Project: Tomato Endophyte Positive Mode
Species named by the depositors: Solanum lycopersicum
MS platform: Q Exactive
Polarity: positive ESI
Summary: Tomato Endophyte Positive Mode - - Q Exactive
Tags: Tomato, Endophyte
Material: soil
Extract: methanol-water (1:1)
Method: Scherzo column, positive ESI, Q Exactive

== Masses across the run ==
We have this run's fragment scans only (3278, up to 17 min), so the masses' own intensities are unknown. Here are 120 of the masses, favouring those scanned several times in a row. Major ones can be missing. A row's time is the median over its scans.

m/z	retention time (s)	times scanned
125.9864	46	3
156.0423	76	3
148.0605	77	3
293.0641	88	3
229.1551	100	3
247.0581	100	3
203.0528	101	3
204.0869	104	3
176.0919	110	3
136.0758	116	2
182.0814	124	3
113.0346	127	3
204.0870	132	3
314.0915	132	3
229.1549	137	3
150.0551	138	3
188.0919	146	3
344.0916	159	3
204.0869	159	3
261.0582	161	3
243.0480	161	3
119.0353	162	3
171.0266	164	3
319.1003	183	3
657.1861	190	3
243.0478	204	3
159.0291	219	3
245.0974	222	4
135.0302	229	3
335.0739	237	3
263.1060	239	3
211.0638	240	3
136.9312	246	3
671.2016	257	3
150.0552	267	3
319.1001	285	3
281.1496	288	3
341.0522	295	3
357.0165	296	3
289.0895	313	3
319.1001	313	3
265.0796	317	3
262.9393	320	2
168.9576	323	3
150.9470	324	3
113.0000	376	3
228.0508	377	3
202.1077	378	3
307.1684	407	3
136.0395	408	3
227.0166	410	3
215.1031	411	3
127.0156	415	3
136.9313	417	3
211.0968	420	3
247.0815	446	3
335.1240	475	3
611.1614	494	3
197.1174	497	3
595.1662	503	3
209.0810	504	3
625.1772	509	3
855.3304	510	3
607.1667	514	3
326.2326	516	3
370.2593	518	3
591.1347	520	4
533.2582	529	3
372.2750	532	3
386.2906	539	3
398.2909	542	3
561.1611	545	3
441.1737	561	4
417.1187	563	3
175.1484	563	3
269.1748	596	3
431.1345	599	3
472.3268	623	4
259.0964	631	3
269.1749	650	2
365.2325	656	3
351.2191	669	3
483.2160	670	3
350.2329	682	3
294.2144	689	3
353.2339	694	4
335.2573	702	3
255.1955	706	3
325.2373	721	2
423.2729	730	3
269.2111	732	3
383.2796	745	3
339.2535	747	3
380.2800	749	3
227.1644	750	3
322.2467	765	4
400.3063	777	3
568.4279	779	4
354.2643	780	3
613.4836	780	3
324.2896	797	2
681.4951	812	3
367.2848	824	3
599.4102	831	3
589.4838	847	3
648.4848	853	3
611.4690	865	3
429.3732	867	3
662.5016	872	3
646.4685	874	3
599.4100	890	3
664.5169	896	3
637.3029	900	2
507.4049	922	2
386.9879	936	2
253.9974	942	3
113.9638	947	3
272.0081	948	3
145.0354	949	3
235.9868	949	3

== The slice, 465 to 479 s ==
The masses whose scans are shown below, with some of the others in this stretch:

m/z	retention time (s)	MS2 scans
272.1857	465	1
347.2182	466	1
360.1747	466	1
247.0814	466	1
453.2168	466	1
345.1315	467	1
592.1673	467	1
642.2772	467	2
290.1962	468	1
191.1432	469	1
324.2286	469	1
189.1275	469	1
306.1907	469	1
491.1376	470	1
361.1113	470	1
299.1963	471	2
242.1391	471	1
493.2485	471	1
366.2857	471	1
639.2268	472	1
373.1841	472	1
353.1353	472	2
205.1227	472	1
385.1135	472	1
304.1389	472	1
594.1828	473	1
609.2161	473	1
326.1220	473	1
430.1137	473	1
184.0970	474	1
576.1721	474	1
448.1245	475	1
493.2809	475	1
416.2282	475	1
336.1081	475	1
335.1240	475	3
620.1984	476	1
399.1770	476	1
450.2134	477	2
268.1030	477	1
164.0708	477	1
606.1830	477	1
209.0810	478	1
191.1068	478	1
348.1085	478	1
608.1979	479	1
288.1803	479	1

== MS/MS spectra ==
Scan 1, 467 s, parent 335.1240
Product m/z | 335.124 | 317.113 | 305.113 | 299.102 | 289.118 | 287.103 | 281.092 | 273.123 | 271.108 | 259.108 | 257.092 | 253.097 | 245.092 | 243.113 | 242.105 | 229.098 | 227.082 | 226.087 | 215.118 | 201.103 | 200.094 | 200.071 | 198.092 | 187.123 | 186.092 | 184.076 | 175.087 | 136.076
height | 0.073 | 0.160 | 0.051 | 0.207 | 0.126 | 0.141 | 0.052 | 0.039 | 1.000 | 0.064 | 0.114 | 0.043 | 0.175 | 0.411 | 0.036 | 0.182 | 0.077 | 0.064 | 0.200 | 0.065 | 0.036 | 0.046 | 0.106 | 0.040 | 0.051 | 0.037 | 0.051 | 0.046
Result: Composition C16H19N2O6+; not identified further.
Fragment ions:
335.124 = C16H19N2O6+ precursor
317.113 = C16H17N2O5+ loss of H2O
305.113 = C15H17N2O5+ loss of CH2O
299.102 = C16H15N2O4+ loss of 2 H2O
289.118 = C15H17N2O4+ loss of CH2O2
287.103 = C15H15N2O4+ loss of CH4O2
281.092 = C16H13N2O3+ loss of 3 H2O
271.108 = C15H15N2O3+ loss of CH2O2 + H2O
259.108 = C14H15N2O3+ loss of C2H4O3
257.092 = C14H13N2O3+ loss of C2H6O3
253.097 = C15H13N2O2+
245.092 = C13H13N2O3+ loss of C3H6O3
243.113 = C14H15N2O2+ loss of C2H4O4
229.098 = C13H13N2O2+
227.082 = C13H11N2O2+
226.087 = C14H12NO2+
215.118 = C13H15N2O+
201.103 = C12H13N2O+
200.071 = C12H10NO2+
198.092 = C13H12NO+
187.123 = C12H15N2+
186.092 = C12H12NO+
175.087 = C10H11N2O+
136.076 = C8H10NO+

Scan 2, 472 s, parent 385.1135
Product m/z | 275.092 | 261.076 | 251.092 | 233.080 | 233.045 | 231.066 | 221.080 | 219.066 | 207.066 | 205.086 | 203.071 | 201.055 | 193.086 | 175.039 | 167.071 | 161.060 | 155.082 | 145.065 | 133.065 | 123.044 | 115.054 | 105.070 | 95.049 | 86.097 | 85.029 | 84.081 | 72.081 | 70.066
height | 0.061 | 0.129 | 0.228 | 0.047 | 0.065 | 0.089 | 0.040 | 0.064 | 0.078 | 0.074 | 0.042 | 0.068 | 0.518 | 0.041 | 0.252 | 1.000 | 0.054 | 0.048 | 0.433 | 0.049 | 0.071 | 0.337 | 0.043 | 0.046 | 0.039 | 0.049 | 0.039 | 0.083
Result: Composition C17H21O10+; not identified further.
Fragment ions:
275.092 = C15H15O5+
261.076 = C14H13O5+
251.092 = C13H15O5+
233.080 = C13H13O4+
233.045 = C12H9O5+
231.066 = C13H11O4+
221.080 = C12H13O4+
219.066 = C12H11O4+
207.066 = C11H11O4+
205.086 = C12H13O3+
203.071 = C12H11O3+
201.055 = C12H9O3+
193.086 = C11H13O3+
175.039 = C10H7O3+
167.071 = C9H11O3+
161.060 = C10H9O2+
145.065 = C10H9O+
133.065 = C9H9O+
123.044 = C7H7O2+
115.054 = C9H7+
105.070 = C8H9+
95.049 = C6H7O+

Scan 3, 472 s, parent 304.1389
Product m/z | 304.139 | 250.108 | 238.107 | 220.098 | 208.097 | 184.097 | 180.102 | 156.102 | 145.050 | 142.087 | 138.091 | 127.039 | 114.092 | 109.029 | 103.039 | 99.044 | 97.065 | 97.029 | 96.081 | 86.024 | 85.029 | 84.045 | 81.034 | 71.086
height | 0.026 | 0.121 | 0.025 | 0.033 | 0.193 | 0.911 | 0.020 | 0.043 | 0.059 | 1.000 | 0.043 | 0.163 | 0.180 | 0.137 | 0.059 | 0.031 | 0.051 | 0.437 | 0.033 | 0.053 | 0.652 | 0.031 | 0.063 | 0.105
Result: Composition C13H22NO7+; not identified further.
Fragment ions:
304.139 = C13H22NO7+ precursor
250.108 = C13H16NO4+ loss of 3 H2O
208.097 = C11H14NO3+
184.097 = C9H14NO3+
156.102 = C8H14NO2+
145.050 = C6H9O4+
142.087 = C7H12NO2+
138.091 = C8H12NO+
127.039 = C6H7O3+
114.092 = C6H12NO+
109.029 = C6H5O2+
103.039 = C4H7O3+
97.065 = C6H9O+
97.029 = C5H5O2+
86.024 = C3H4NO2+
85.029 = C4H5O2+
81.034 = C5H5O+
71.086 = C5H11+

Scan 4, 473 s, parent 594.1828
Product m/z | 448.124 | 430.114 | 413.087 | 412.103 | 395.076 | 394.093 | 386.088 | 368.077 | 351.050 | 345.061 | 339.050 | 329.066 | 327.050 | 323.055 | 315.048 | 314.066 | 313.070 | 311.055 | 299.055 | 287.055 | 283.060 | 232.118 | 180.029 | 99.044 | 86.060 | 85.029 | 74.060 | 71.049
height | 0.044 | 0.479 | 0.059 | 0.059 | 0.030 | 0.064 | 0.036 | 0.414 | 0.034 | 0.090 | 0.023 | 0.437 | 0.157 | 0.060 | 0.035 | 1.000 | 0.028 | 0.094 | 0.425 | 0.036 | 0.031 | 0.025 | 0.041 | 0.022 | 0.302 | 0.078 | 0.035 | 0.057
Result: Composition C27H32NO14+; not identified further.
Fragment ions:
448.124 = C21H22NO10+
430.114 = C21H20NO9+
413.087 = C21H17O9+
412.103 = C21H18NO8+
368.077 = C19H14NO7+
345.061 = C17H13O8+
329.066 = C17H13O7+
327.050 = C17H11O7+
323.055 = C18H11O6+
314.066 = C16H12NO6+
311.055 = C17H11O6+
299.055 = C16H11O6+
180.029 = C8H6NO4+
86.060 = C4H8NO+
85.029 = C4H5O2+
71.049 = C4H7O+

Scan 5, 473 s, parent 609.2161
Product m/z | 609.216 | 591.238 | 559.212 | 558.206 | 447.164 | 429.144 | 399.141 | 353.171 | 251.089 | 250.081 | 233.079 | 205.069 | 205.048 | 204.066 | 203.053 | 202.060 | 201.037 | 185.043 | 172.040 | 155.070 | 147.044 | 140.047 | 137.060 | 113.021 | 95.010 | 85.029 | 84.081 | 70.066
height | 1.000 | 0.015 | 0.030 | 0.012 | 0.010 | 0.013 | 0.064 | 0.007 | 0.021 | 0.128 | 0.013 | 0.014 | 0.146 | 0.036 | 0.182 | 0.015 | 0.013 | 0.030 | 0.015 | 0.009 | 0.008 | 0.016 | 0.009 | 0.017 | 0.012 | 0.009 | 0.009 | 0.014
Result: Ion C27H38NaO14+, likely [M+Na]+ of C27H38O14; structure open.
Fragment ions:
609.216 = C27H38NaO14+ precursor
399.141 = C20H24NaO7+
251.089 = C11H16NaO5+
250.081 = C11H15NaO5+•
233.079 = C11H14NaO4+
205.048 = C9H10NaO4+
203.053 = C6H12NaO6+
201.037 = C6H10NaO6+
185.043 = C6H10NaO5+
155.070 = C8H11O3+
147.044 = C9H7O2+
137.060 = C8H9O2+
113.021 = C3H6NaO3+
95.010 = C3H4NaO2+
85.029 = C4H5O2+

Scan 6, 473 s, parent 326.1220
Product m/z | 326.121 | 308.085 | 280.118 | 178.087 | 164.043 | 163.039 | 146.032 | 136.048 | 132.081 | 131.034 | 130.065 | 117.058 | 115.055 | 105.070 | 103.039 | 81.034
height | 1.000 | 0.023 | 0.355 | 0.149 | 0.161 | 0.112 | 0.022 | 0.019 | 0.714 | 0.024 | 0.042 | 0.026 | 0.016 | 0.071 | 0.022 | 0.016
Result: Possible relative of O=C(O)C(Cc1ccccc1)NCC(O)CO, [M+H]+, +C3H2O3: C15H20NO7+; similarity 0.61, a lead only. Low-mass fragments fit 132.081 C9H10N+, 130.065 C9H8N+, 105.070 C8H9+.

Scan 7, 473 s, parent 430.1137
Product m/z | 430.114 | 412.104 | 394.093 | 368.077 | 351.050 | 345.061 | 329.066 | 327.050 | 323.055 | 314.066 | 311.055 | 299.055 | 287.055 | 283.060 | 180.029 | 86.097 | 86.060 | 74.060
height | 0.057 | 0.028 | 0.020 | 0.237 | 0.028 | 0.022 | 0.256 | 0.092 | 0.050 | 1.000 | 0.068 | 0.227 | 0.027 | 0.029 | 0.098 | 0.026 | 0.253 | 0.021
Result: Tentative composition C21H20NO9+.
Fragment ions:
430.114 = C21H20NO9+ precursor
368.077 = C19H14NO7+ loss of C2H6O2
329.066 = C17H13O7+
327.050 = C17H11O7+
323.055 = C18H11O6+
314.066 = C16H12NO6+
311.055 = C17H11O6+
299.055 = C16H11O6+
180.029 = C8H6NO4+
86.060 = C4H8NO+

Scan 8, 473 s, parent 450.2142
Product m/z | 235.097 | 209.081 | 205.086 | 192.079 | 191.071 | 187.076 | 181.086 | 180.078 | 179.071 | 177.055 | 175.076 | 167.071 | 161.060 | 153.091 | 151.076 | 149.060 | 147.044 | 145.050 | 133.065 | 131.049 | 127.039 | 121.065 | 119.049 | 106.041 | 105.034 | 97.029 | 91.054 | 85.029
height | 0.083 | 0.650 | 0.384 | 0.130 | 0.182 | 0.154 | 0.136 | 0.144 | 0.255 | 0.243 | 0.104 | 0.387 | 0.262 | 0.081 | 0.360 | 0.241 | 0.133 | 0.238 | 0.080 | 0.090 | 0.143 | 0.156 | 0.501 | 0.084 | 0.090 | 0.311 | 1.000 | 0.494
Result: Tentative composition C23H32NO8+.
Fragment ions:
235.097 = C13H15O4+
209.081 = C11H13O4+
205.086 = C12H13O3+
192.079 = C11H12O3+•
191.071 = C11H11O3+
187.076 = C12H11O2+
181.086 = C10H13O3+
180.078 = C10H12O3+•
179.071 = C10H11O3+
177.055 = C10H9O3+
175.076 = C11H11O2+
167.071 = C9H11O3+
161.060 = C10H9O2+
153.091 = C9H13O2+
151.076 = C9H11O2+
149.060 = C9H9O2+
147.044 = C9H7O2+
145.050 = C6H9O4+
133.065 = C9H9O+
131.049 = C9H7O+
127.039 = C6H7O3+
121.065 = C8H9O+
119.049 = C8H7O+
105.034 = C7H5O+
97.029 = C5H5O2+
91.054 = C7H7+
85.029 = C4H5O2+

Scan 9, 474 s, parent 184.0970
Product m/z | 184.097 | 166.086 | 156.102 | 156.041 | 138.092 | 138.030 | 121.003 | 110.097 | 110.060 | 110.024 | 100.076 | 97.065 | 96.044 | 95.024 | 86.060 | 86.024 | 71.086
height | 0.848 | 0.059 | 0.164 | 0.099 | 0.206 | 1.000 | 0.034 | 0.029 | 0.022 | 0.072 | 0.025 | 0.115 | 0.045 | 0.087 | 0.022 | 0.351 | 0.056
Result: Ion C9H14NO3+, likely [M+H]+ of C9H13NO3; structure open.

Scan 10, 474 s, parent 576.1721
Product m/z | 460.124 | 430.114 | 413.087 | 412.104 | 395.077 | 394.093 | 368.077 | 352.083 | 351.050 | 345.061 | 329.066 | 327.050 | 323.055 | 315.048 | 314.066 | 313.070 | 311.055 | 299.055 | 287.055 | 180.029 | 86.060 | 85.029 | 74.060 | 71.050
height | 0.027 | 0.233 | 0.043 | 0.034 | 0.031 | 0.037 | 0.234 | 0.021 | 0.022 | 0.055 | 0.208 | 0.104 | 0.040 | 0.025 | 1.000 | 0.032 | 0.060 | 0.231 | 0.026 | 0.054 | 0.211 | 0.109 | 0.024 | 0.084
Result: Composition C27H30NO13+; not identified further. This ion alone may not settle the call.
Fragment ions:
430.114 = C21H20NO9+
413.087 = C21H17O9+
368.077 = C19H14NO7+
345.061 = C17H13O8+
329.066 = C17H13O7+
327.050 = C17H11O7+
314.066 = C16H12NO6+
311.055 = C17H11O6+
299.055 = C16H11O6+
180.029 = C8H6NO4+
86.060 = C4H8NO+
85.029 = C4H5O2+
71.050 = C4H7O+

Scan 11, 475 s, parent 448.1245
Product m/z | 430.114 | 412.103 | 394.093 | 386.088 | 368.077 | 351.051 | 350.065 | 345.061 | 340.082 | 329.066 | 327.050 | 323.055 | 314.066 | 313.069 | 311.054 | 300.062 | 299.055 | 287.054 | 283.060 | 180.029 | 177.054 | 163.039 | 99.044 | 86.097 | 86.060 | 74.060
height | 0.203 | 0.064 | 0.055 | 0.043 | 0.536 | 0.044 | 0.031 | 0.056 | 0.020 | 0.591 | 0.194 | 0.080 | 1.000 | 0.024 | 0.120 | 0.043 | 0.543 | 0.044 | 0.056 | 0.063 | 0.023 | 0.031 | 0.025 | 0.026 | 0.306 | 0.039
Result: Composition C21H22NO10+; not identified further. Likely class: Flavonoids.
Fragment ions:
430.114 = C21H20NO9+ loss of H2O
412.103 = C21H18NO8+ loss of 2 H2O
394.093 = C21H16NO7+ loss of 3 H2O
386.088 = C19H16NO8+ loss of C2H6O2
368.077 = C19H14NO7+
351.051 = C19H11O7+
345.061 = C17H13O8+
329.066 = C17H13O7+
327.050 = C17H11O7+
323.055 = C18H11O6+
314.066 = C16H12NO6+
311.054 = C17H11O6+
299.055 = C16H11O6+
287.054 = C15H11O6+
283.060 = C16H11O5+
180.029 = C8H6NO4+
86.060 = C4H8NO+

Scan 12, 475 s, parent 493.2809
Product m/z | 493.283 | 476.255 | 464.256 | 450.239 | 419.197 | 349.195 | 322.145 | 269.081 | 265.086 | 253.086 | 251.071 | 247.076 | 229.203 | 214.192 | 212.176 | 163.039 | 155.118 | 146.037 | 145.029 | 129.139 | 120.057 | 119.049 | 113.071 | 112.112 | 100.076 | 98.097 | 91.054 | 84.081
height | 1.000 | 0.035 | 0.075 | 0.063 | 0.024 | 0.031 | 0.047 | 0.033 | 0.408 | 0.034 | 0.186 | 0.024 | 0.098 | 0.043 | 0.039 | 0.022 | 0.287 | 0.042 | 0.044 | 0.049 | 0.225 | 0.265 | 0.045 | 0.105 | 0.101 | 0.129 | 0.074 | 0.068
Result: Ion C28H37N4O4+, likely [M+H]+ of C28H36N4O4; structure open.
Fragment ions:
493.283 = C28H37N4O4+ precursor
476.255 = C28H34N3O4+ loss of NH3
464.256 = C27H34N3O4+ loss of CH3N
450.239 = C26H32N3O4+ loss of C2H5N
419.197 = C25H27N2O4+ loss of C3H10N2
322.145 = C20H20NO3+
269.081 = C16H13O4+
265.086 = C17H13O3+
253.086 = C16H13O3+
251.071 = C16H11O3+
247.076 = C17H11O2+
229.203 = C11H25N4O+
214.192 = C11H24N3O+
212.176 = C11H22N3O+
163.039 = C9H7O3+
155.118 = C8H15N2O+
146.037 = C9H6O2+•
145.029 = C9H5O2+
129.139 = C7H17N2+
120.057 = C8H8O+•
119.049 = C8H7O+
113.071 = C5H9N2O+
112.112 = C7H14N+
100.076 = C5H10NO+
98.097 = C6H12N+
91.054 = C7H7+
84.081 = C5H10N+
Chance of each structure for C28H36N4O4 [M+H]+:
O=C1C2c3cc(ccc3OC2c2ccc(O)cc2)C2CC(O)=NCCCN1CCCCNCCCN2 0.24
O=C1CC2NCCCNCCCCN(CCCN1)C(=O)C=Cc1ccc(O)c(c1)Oc1ccc2cc1 0.20
O=C1CC2NCCCNCCCCN(CCCN1)C(=O)C1c3c(cccc32)OC1c1ccc(O)cc1 0.06
O=C1CC2NCCCCNCCCN(CCCN1)C(=O)C1c3cc2ccc3OC1c1ccc(O)cc1 0.03
not listed 0.47

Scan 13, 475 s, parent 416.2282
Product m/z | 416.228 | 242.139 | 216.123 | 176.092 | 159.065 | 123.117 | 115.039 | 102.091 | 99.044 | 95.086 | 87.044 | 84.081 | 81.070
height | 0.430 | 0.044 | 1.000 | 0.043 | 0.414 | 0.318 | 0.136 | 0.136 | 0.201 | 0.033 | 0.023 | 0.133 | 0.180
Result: Ion C20H34NO8+, likely [M+H]+ of C20H33NO8; structure open.
Fragment ions:
416.228 = C20H34NO8+ precursor
242.139 = C12H20NO4+
216.123 = C10H18NO4+
176.092 = C7H14NO4+
159.065 = C7H11O4+
123.117 = C9H15+
115.039 = C5H7O3+
102.091 = C5H12NO+
99.044 = C5H7O2+
84.081 = C5H10N+
81.070 = C6H9+
Chance of each structure for C20H33NO8 [M+H]+:
COC(=O)CCC(=O)OCCN1C(C)(C)CC(OC(=O)CCC(=O)O)CC1(C)C (in silico) 0.13
not listed 0.87

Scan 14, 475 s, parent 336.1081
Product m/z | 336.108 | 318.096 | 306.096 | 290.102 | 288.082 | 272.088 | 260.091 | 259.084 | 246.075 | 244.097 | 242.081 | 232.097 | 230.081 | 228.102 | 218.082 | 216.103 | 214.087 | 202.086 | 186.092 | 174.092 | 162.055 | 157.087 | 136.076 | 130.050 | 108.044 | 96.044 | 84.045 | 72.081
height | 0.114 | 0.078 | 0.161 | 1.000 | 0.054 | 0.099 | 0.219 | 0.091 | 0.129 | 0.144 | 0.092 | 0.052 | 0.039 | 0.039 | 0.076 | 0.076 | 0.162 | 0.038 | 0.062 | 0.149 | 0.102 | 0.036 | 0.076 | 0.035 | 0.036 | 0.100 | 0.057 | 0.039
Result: Tentative composition C16H18NO7+.
Fragment ions:
336.108 = C16H18NO7+ precursor
306.096 = C15H16NO6+ loss of CH2O
290.102 = C15H16NO5+ loss of CH2O2
260.091 = C14H14NO4+ loss of C2H4O3
246.075 = C13H12NO4+ loss of C3H6O3
244.097 = C14H14NO3+ loss of C2H4O4
242.081 = C14H12NO3+ loss of C2H6O4
232.097 = C13H14NO3+
218.082 = C12H12NO3+
216.103 = C13H14NO2+
214.087 = C13H12NO2+
186.092 = C12H12NO+
174.092 = C11H12NO+
162.055 = C9H8NO2+
136.076 = C8H10NO+
96.044 = C5H6NO+
84.045 = C4H6NO+

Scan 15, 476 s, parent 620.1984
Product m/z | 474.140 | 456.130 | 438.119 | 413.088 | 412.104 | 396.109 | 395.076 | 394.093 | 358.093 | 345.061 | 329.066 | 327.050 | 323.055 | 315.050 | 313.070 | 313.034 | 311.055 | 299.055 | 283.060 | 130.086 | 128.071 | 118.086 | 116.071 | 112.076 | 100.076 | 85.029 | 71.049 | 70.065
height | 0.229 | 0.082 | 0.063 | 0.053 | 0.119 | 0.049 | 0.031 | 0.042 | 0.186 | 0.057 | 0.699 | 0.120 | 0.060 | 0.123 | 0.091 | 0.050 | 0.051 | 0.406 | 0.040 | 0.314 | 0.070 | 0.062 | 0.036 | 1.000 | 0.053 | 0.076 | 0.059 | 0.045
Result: Ion C29H34NO14+, likely [M+H]+ of C29H33NO14; structure open.
Fragment ions:
474.140 = C23H24NO10+
456.130 = C23H22NO9+
438.119 = C23H20NO8+
413.088 = C21H17O9+
412.104 = C21H18NO8+
396.109 = C21H18NO7+
394.093 = C21H16NO7+
358.093 = C18H16NO7+
345.061 = C17H13O8+
329.066 = C17H13O7+
327.050 = C17H11O7+
323.055 = C18H11O6+
315.050 = C16H11O7+
313.070 = C17H13O6+
313.034 = C16H9O7+
311.055 = C17H11O6+
299.055 = C16H11O6+
283.060 = C16H11O5+
130.086 = C6H12NO2+
128.071 = C6H10NO2+
118.086 = C5H12NO2+
112.076 = C6H10NO+
100.076 = C5H10NO+
85.029 = C4H5O2+
71.049 = C4H7O+
70.065 = C4H8N+

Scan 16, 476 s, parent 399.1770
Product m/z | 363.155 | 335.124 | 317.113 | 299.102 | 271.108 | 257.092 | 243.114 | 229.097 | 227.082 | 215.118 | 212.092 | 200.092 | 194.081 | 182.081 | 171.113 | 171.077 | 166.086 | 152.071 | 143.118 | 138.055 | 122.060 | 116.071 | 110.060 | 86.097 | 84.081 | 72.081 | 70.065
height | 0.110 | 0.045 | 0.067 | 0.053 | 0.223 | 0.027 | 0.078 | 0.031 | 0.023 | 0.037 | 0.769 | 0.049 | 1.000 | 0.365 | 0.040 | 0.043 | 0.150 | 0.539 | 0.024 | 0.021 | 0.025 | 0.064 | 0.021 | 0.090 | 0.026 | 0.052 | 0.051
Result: Tentative composition C18H27N2O8+.
Fragment ions:
363.155 = C18H23N2O6+ loss of 2 H2O
335.124 = C16H19N2O6+
317.113 = C16H17N2O5+
299.102 = C16H15N2O4+
271.108 = C15H15N2O3+
212.092 = C10H14NO4+
200.092 = C9H14NO4+
194.081 = C10H12NO3+
182.081 = C9H12NO3+
171.113 = C8H15N2O2+
171.077 = C7H11N2O3+
166.086 = C9H12NO2+
152.071 = C8H10NO2+
116.071 = C5H10NO2+
86.097 = C5H12N+
72.081 = C4H10N+
70.065 = C4H8N+

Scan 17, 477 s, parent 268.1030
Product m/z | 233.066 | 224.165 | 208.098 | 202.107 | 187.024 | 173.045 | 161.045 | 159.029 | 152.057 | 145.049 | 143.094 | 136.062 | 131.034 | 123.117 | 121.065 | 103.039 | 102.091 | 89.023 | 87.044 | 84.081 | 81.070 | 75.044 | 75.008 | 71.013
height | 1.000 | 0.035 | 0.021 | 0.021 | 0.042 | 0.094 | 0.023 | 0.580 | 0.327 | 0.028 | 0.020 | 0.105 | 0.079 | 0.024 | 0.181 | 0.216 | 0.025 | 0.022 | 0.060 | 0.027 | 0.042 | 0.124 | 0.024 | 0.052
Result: Ion C9H18NO8+, likely [M+NH4]+ of C9H14O8; structure open.
Fragment ions:
233.066 = C9H13O7+ loss of H2O + NH3
187.024 = C7H7O6+
173.045 = C7H9O5+
159.029 = C6H7O5+
131.034 = C5H7O4+
121.065 = C8H9O+
103.039 = C4H7O3+
87.044 = C4H7O2+
81.070 = C6H9+
75.044 = C3H7O2+
71.013 = C3H3O2+

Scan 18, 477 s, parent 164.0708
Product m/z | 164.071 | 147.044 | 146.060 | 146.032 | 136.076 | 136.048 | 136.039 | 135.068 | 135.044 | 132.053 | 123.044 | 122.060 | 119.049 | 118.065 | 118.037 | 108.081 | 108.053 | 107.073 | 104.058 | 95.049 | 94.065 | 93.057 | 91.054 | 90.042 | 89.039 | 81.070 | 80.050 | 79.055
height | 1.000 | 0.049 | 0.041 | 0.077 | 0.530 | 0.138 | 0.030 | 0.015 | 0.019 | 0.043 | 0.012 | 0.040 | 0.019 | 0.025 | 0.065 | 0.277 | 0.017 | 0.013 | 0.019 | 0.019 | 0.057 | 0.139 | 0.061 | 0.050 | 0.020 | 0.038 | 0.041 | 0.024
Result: Tentative composition C9H10NO2+.
Fragment ions:
164.071 = C9H10NO2+ precursor
147.044 = C9H7O2+ loss of NH3
146.060 = C9H8NO+ loss of H2O
136.076 = C8H10NO+ loss of CO
136.039 = C7H6NO2+ loss of C2H4
122.060 = C7H8NO+ loss of C2H2O
118.065 = C8H8N+ loss of CH2O2
108.081 = C7H10N+ loss of C2O2
94.065 = C6H8N+ loss of C3H2O2
93.057 = C6H7N+•
91.054 = C7H7+ loss of C2H3NO2
81.070 = C6H9+ loss of C3HNO2
80.050 = C5H6N+ loss of C4H4O2
79.055 = C6H7+ loss of C3H3NO2

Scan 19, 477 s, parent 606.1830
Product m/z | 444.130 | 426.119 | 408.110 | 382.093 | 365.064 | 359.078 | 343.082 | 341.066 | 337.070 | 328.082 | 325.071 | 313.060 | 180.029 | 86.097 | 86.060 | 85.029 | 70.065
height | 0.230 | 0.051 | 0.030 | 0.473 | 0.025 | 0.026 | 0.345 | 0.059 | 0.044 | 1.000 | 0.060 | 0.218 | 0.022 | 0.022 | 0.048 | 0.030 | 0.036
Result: Candidate ion formulas, none certain: C28H32NO14+, score 0.72. If right, neutral C28H28O14, [M+NH4]+. Under C28H32NO14+: assigned ions: 444.130 C22H22NO9+, 426.119 C22H20NO8+, 382.093 C20H16NO7+, 343.082 C18H15O7+, 341.066 C18H13O7+, 337.070 C19H13O6+, 328.082 C17H14NO6+, 325.071 C18H13O6+. Losses from the precursor: C6H10O5 to 444.130.

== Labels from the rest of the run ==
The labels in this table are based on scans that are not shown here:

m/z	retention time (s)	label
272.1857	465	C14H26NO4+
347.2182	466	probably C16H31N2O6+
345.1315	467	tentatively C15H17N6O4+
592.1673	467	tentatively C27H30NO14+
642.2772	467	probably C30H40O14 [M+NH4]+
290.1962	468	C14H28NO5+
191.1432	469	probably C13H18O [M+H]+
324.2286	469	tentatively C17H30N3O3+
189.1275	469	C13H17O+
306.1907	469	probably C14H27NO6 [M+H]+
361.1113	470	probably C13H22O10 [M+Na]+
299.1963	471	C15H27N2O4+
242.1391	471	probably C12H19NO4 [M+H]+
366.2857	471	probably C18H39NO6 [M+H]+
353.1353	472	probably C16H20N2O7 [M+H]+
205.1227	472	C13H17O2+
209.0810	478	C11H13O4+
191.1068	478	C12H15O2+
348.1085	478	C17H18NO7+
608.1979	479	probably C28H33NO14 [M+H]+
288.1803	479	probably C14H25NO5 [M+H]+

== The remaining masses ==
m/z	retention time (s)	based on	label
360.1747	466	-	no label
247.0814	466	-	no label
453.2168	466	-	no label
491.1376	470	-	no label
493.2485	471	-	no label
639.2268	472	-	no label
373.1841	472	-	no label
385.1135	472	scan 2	C17H21O10+
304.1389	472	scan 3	C13H22NO7+
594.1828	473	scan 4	C27H32NO14+
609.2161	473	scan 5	probably C27H38O14 [M+Na]+
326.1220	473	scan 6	no label
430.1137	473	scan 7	tentatively C21H20NO9+
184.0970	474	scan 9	probably C9H13NO3 [M+H]+
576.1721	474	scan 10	probably C27H30NO13+
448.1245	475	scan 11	C21H22NO10+
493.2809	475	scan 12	probably C28H36N4O4 [M+H]+
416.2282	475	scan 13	probably C20H33NO8 [M+H]+
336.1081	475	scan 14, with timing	probably [M+H-NH3]+ of the molecule that gives 353.1353 (C16H20N2O7)
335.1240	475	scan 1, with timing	probably [M+H-H2O]+ of the molecule that gives 353.1353 (C16H20N2O7)
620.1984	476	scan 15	probably C29H33NO14 [M+H]+
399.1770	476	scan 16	tentatively C18H27N2O8+
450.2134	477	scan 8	tentatively C23H32NO8+
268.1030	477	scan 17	probably C9H14O8 [M+NH4]+
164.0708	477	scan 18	tentatively C9H10NO2+
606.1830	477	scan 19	no label

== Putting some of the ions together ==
- At 472 s, 3 masses probably come from one molecule, C16H20N2O7: 353.1353 [M+H]+, 335.1240 [M+H-H2O]+ and 336.1081 [M+H-NH3]+.